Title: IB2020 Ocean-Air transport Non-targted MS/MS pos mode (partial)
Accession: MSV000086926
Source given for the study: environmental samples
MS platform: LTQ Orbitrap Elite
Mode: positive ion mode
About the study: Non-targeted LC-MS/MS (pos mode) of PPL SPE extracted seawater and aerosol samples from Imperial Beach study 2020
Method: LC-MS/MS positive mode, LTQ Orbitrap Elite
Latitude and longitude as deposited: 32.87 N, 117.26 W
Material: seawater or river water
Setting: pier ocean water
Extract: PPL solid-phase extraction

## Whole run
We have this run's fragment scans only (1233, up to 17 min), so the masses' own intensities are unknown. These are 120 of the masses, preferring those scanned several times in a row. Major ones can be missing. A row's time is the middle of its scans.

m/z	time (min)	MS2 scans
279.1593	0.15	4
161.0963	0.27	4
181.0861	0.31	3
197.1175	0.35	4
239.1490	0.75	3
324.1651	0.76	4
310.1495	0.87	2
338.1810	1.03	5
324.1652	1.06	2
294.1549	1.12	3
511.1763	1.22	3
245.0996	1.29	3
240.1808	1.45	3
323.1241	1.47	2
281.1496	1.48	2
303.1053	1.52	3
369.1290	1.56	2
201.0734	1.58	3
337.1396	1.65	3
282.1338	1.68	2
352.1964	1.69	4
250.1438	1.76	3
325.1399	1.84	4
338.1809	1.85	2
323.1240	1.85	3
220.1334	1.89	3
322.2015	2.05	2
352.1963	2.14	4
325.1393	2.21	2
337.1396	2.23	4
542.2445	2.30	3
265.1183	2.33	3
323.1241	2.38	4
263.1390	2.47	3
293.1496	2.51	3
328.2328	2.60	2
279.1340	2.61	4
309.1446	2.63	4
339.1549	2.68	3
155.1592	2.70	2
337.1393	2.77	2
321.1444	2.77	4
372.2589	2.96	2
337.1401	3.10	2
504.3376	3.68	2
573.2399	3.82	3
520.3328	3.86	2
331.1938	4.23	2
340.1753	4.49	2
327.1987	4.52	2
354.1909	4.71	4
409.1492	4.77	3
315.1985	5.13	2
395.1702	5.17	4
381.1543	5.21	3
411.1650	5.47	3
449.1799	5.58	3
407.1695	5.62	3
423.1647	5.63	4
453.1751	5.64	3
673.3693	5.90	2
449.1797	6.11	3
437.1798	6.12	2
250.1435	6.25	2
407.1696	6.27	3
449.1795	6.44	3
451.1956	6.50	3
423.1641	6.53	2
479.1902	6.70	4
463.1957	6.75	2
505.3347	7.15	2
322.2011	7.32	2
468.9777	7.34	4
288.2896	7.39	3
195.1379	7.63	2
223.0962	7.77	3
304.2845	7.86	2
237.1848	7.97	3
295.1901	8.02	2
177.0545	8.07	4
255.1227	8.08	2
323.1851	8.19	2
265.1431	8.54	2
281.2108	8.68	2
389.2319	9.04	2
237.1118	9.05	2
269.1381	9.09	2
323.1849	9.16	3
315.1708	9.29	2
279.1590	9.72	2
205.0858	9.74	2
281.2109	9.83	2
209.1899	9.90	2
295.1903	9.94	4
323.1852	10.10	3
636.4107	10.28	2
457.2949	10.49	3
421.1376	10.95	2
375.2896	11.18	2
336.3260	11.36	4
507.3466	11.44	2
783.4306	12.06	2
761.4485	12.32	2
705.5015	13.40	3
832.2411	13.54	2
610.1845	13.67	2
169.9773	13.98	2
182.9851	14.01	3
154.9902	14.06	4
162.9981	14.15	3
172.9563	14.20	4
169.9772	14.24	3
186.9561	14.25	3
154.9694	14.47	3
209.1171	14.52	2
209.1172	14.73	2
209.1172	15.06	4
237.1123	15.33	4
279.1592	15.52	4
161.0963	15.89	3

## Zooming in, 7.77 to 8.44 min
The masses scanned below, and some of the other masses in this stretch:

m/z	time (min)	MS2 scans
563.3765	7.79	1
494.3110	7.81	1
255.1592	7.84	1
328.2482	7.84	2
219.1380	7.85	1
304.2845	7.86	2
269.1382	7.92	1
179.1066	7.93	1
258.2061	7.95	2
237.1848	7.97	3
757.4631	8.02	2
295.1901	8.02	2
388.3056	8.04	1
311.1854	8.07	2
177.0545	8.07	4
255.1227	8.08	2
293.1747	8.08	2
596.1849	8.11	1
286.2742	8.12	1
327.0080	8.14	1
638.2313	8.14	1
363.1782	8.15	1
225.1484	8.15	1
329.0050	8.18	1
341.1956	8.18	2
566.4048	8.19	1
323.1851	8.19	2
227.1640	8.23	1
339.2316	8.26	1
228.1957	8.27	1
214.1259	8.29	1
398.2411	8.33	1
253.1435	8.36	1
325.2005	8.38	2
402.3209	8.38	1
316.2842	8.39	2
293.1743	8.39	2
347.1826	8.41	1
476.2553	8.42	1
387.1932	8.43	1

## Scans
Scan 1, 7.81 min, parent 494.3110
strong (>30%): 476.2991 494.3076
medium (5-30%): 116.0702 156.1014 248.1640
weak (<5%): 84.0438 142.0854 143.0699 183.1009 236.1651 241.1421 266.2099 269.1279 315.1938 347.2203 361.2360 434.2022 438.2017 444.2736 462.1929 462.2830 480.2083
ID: Fragment formulas: 476.2991 C27H42NO6+, 248.1640 C15H22NO2+, 156.1014 C8H14NO2+, 116.0702 C5H10NO2+. The ion is C27H44NO7+.

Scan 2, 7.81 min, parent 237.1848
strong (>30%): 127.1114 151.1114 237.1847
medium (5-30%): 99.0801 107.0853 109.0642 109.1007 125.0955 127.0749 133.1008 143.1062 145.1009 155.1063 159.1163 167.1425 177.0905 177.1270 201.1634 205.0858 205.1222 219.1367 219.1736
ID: The ion is C15H25O2+.

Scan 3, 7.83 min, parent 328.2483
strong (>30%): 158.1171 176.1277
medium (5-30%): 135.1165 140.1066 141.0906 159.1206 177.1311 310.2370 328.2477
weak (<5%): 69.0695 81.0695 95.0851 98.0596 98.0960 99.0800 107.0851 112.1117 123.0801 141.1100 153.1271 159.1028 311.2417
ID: Level 2: C18H33NO4 | [M+H]+ | CC(C)CC1NC(=O)CCCCCCCC(C)OC(=O)CC1O

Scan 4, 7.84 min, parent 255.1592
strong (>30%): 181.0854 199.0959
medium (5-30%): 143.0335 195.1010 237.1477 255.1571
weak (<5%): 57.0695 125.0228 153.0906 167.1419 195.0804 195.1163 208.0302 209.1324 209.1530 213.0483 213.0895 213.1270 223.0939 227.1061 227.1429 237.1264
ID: C14H23O4+; most likely C14H22O4 as [M+H]+. No structure assigned.
Chance of each structure for C14H22O4 [M+H]+: dibutyl hex-3-ynedioate, CCCCOC(=O)CC#CCC(=O)OCCCC, p=6%; dibutyl 2,3-dimethylidenebutanedioate, C=C(C(=C)C(=O)OCCCC)C(=O)OCCCC, p=5%; none of these, p=89%

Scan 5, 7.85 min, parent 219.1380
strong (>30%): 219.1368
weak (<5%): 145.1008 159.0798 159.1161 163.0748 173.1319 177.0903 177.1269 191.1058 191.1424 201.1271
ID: Peaks explained: 177.1269 C12H17O+, 177.0903 C11H13O2+, 163.0748 C10H11O2+. The ion is C14H19O2+.

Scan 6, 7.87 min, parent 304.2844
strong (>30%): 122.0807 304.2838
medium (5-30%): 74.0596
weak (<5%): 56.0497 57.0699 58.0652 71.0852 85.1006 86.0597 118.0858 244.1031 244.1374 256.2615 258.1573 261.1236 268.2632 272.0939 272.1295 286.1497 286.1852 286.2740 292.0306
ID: C17H38NO3+; most likely C17H37NO3 as [M+H]+. No structure assigned.
Chance of each structure for C17H37NO3 [M+H]+: N,N-bis(2-hydroxyethyl)tridecan-1-amine oxide, CCCCCCCCCCCCC[N+]([O-])(CCO)CCO, p=51%; CCCCCCCCCCCC(C)[N+]([O-])(CCO)CCO (in silico), p=3%; none of these, p=46%

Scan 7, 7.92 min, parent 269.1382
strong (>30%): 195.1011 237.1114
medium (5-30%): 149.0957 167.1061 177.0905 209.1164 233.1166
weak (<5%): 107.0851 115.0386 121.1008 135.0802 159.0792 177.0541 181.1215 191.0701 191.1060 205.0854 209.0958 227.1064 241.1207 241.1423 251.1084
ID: C14H21O5+; most likely C14H20O5 as [M+H]+. No structure assigned.

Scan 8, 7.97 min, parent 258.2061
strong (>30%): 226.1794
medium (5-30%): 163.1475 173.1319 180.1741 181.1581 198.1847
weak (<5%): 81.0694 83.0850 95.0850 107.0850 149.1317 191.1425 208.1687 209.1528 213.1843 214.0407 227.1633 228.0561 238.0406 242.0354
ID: C14H28NO3+; most likely C14H27NO3 as [M+H]+. No structure assigned. Class: Fatty Acyls.
Chance of each structure for C14H27NO3 [M+H]+: COC(=O)CCCCCCCCCCCC(N)=O (in silico), p=8%; 14-amino-14-oxotetradecanoic acid, NC(=O)CCCCCCCCCCCCC(=O)O (in silico), p=3%; none of these, p=89%

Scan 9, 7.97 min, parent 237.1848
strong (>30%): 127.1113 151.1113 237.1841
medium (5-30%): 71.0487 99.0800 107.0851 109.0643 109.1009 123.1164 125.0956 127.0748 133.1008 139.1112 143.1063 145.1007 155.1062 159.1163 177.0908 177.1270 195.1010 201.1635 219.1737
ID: Fragments: 151.1113 C10H15O+, 133.1008 C10H13+, 127.1113 C8H15O+. The ion is C15H25O2+.

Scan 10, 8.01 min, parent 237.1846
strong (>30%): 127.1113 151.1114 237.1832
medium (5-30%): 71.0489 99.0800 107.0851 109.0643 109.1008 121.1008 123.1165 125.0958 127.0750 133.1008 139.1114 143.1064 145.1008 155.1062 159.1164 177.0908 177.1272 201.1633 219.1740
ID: The ion is C15H25O2+.

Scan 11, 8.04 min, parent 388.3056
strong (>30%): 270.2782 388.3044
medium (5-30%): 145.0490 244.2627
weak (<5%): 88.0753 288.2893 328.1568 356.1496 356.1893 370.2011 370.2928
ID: Peaks explained: 370.2928 C21H40NO4+, 270.2782 C17H36NO+, 244.2627 C15H34NO+, 145.0490 C6H9O4+. Best ion formula, uncertain: C21H42NO5+.

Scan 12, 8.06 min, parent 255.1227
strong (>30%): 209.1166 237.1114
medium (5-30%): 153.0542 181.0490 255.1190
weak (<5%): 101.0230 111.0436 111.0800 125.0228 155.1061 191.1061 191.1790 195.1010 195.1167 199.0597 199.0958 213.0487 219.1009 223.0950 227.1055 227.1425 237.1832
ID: The ion is C13H19O5+.

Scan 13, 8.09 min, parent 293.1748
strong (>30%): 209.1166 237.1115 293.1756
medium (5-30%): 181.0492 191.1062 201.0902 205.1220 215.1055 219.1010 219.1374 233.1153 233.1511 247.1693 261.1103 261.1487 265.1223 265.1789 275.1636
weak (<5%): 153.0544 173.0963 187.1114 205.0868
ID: C17H25O4+; most likely C17H24O4 as [M+H]+. No structure assigned.

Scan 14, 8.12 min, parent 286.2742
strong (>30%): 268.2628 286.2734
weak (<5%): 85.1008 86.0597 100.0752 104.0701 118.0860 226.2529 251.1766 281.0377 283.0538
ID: C17H36NO2+; most likely C17H35NO2 as [M+H]+. No structure assigned.

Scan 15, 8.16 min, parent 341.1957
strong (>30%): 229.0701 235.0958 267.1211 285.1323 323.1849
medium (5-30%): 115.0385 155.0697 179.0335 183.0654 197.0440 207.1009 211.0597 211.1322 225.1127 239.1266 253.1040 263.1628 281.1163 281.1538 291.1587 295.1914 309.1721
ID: Fragment formulas: 323.1849 C18H27O5+, 285.1323 C14H21O6+, 267.1211 C14H19O5+, 229.0701 C10H13O6+. C18H29O6+; most likely C18H28O6 as [M+H]+. No structure assigned.

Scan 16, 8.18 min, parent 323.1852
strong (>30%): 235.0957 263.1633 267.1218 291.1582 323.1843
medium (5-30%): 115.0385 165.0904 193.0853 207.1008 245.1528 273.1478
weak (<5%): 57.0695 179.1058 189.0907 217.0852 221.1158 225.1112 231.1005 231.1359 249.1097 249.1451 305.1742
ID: Elutes with scan 15, and together they fit one molecule, C18H28O6, as [M+H]+ there and [M+H-H2O]+ here. The ion is then C18H27O5+.

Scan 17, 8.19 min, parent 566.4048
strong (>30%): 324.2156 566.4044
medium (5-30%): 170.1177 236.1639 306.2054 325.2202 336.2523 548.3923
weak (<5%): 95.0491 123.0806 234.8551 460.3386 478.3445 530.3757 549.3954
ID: Formula only (level 4): C32H55NO7, [M+H]+.

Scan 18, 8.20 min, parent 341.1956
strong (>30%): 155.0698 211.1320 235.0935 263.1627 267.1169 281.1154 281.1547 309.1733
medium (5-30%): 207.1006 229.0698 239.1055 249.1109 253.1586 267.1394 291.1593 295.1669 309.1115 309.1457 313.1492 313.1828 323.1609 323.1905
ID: The ion is C18H29O6+. A better scan would help confirm this.

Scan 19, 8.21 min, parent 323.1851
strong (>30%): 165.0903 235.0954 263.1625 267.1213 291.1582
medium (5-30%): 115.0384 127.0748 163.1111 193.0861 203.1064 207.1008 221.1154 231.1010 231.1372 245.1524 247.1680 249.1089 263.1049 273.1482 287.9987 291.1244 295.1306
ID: Comes out with scan 15, and together they fit one molecule, C18H28O6, as [M+H]+ there and [M+H-H2O]+ here. So this ion is probably C18H27O5+.

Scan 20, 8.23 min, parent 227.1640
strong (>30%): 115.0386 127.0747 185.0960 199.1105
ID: Best ion formula, uncertain: C13H23O3+.

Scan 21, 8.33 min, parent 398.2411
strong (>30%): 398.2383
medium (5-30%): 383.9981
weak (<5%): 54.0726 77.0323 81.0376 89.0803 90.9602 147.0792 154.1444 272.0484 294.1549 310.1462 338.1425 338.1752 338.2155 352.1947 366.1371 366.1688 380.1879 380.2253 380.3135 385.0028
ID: The ion is C21H33N3NaO3+. This ion alone may not settle the call.

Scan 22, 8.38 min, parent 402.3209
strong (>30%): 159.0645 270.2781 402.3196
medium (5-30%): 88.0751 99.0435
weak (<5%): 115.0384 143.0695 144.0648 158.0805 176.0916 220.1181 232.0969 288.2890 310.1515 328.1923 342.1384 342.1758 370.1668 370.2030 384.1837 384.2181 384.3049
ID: Neutral losses: C5H8O4 to 270.2781. Best ion formula, uncertain: C22H44NO5+.
Chance of each structure for C22H43NO5 [M+H]+: CCCCCCCCCCCCCN(CCO)CCOC(=O)CCCC(=O)O (in silico), p=10%; none of these, p=90%

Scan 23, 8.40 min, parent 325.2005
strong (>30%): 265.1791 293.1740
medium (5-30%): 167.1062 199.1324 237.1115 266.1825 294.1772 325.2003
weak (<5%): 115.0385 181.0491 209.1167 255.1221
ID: C18H29O5+; most likely C18H28O5 as [M+H]+. No structure assigned.

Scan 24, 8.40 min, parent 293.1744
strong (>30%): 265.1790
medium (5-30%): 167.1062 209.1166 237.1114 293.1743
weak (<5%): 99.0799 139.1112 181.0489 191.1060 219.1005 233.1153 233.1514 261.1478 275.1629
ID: The ion is C17H25O4+.

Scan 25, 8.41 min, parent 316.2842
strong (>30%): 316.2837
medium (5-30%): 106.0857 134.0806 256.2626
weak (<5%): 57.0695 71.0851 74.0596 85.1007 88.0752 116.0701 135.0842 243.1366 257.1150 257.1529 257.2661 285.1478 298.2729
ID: C18H38NO3+; most likely C18H37NO3 as [M+H]+. No structure assigned.

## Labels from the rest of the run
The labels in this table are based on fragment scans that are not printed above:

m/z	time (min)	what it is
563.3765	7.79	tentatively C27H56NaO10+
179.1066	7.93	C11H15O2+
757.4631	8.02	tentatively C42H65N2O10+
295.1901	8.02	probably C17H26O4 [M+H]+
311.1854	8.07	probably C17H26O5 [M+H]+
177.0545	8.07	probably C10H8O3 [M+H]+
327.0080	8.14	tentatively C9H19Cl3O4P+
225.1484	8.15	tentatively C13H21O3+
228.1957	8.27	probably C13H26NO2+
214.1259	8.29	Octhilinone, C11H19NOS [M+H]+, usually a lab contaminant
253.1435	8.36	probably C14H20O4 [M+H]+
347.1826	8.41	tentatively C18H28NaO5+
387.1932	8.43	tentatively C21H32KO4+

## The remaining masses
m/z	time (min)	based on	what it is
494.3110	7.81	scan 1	C27H44NO7+
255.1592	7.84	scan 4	probably C14H22O4 [M+H]+
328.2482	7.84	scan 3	putatively CC(C)CC1NC(=O)CCCCCCCC(C)OC(=O)CC1O, C18H33NO4 [M+H]+
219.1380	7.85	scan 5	C14H19O2+
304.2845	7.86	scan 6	probably C17H37NO3 [M+H]+
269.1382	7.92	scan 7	probably C14H20O5 [M+H]+
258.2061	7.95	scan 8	probably C14H27NO3 [M+H]+
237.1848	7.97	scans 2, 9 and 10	C15H25O2+
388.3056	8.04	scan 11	tentatively C21H42NO5+
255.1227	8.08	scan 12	C13H19O5+
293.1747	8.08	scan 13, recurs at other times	probably C17H24O4 [M+H]+ (perhaps background, or a peak's tail)
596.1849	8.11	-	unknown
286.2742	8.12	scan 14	probably C17H35NO2 [M+H]+
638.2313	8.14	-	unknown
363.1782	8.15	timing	probably [M+Na]+ of the molecule that gives 341.1956 (C18H28O6)
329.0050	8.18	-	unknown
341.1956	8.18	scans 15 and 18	probably C18H28O6 [M+H]+
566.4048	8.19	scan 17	probably C32H55NO7 [M+H]+
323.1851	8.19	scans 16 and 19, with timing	probably [M+H-H2O]+ of the molecule that gives 341.1956 (C18H28O6)
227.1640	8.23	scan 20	tentatively C13H23O3+
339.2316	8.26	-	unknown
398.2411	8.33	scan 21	probably C21H33N3NaO3+
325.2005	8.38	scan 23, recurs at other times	probably C18H28O5 [M+H]+ (perhaps background, or a peak's tail)
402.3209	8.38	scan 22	tentatively C22H44NO5+
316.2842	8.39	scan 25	probably C18H37NO3 [M+H]+
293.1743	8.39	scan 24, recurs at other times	C17H25O4+ (perhaps background, or a peak's tail)
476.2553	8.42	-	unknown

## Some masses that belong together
- At 8.18 min, 3 masses probably come from one molecule, C18H28O6: 341.1956 [M+H]+, 363.1782 [M+Na]+ and 323.1851 [M+H-H2O]+.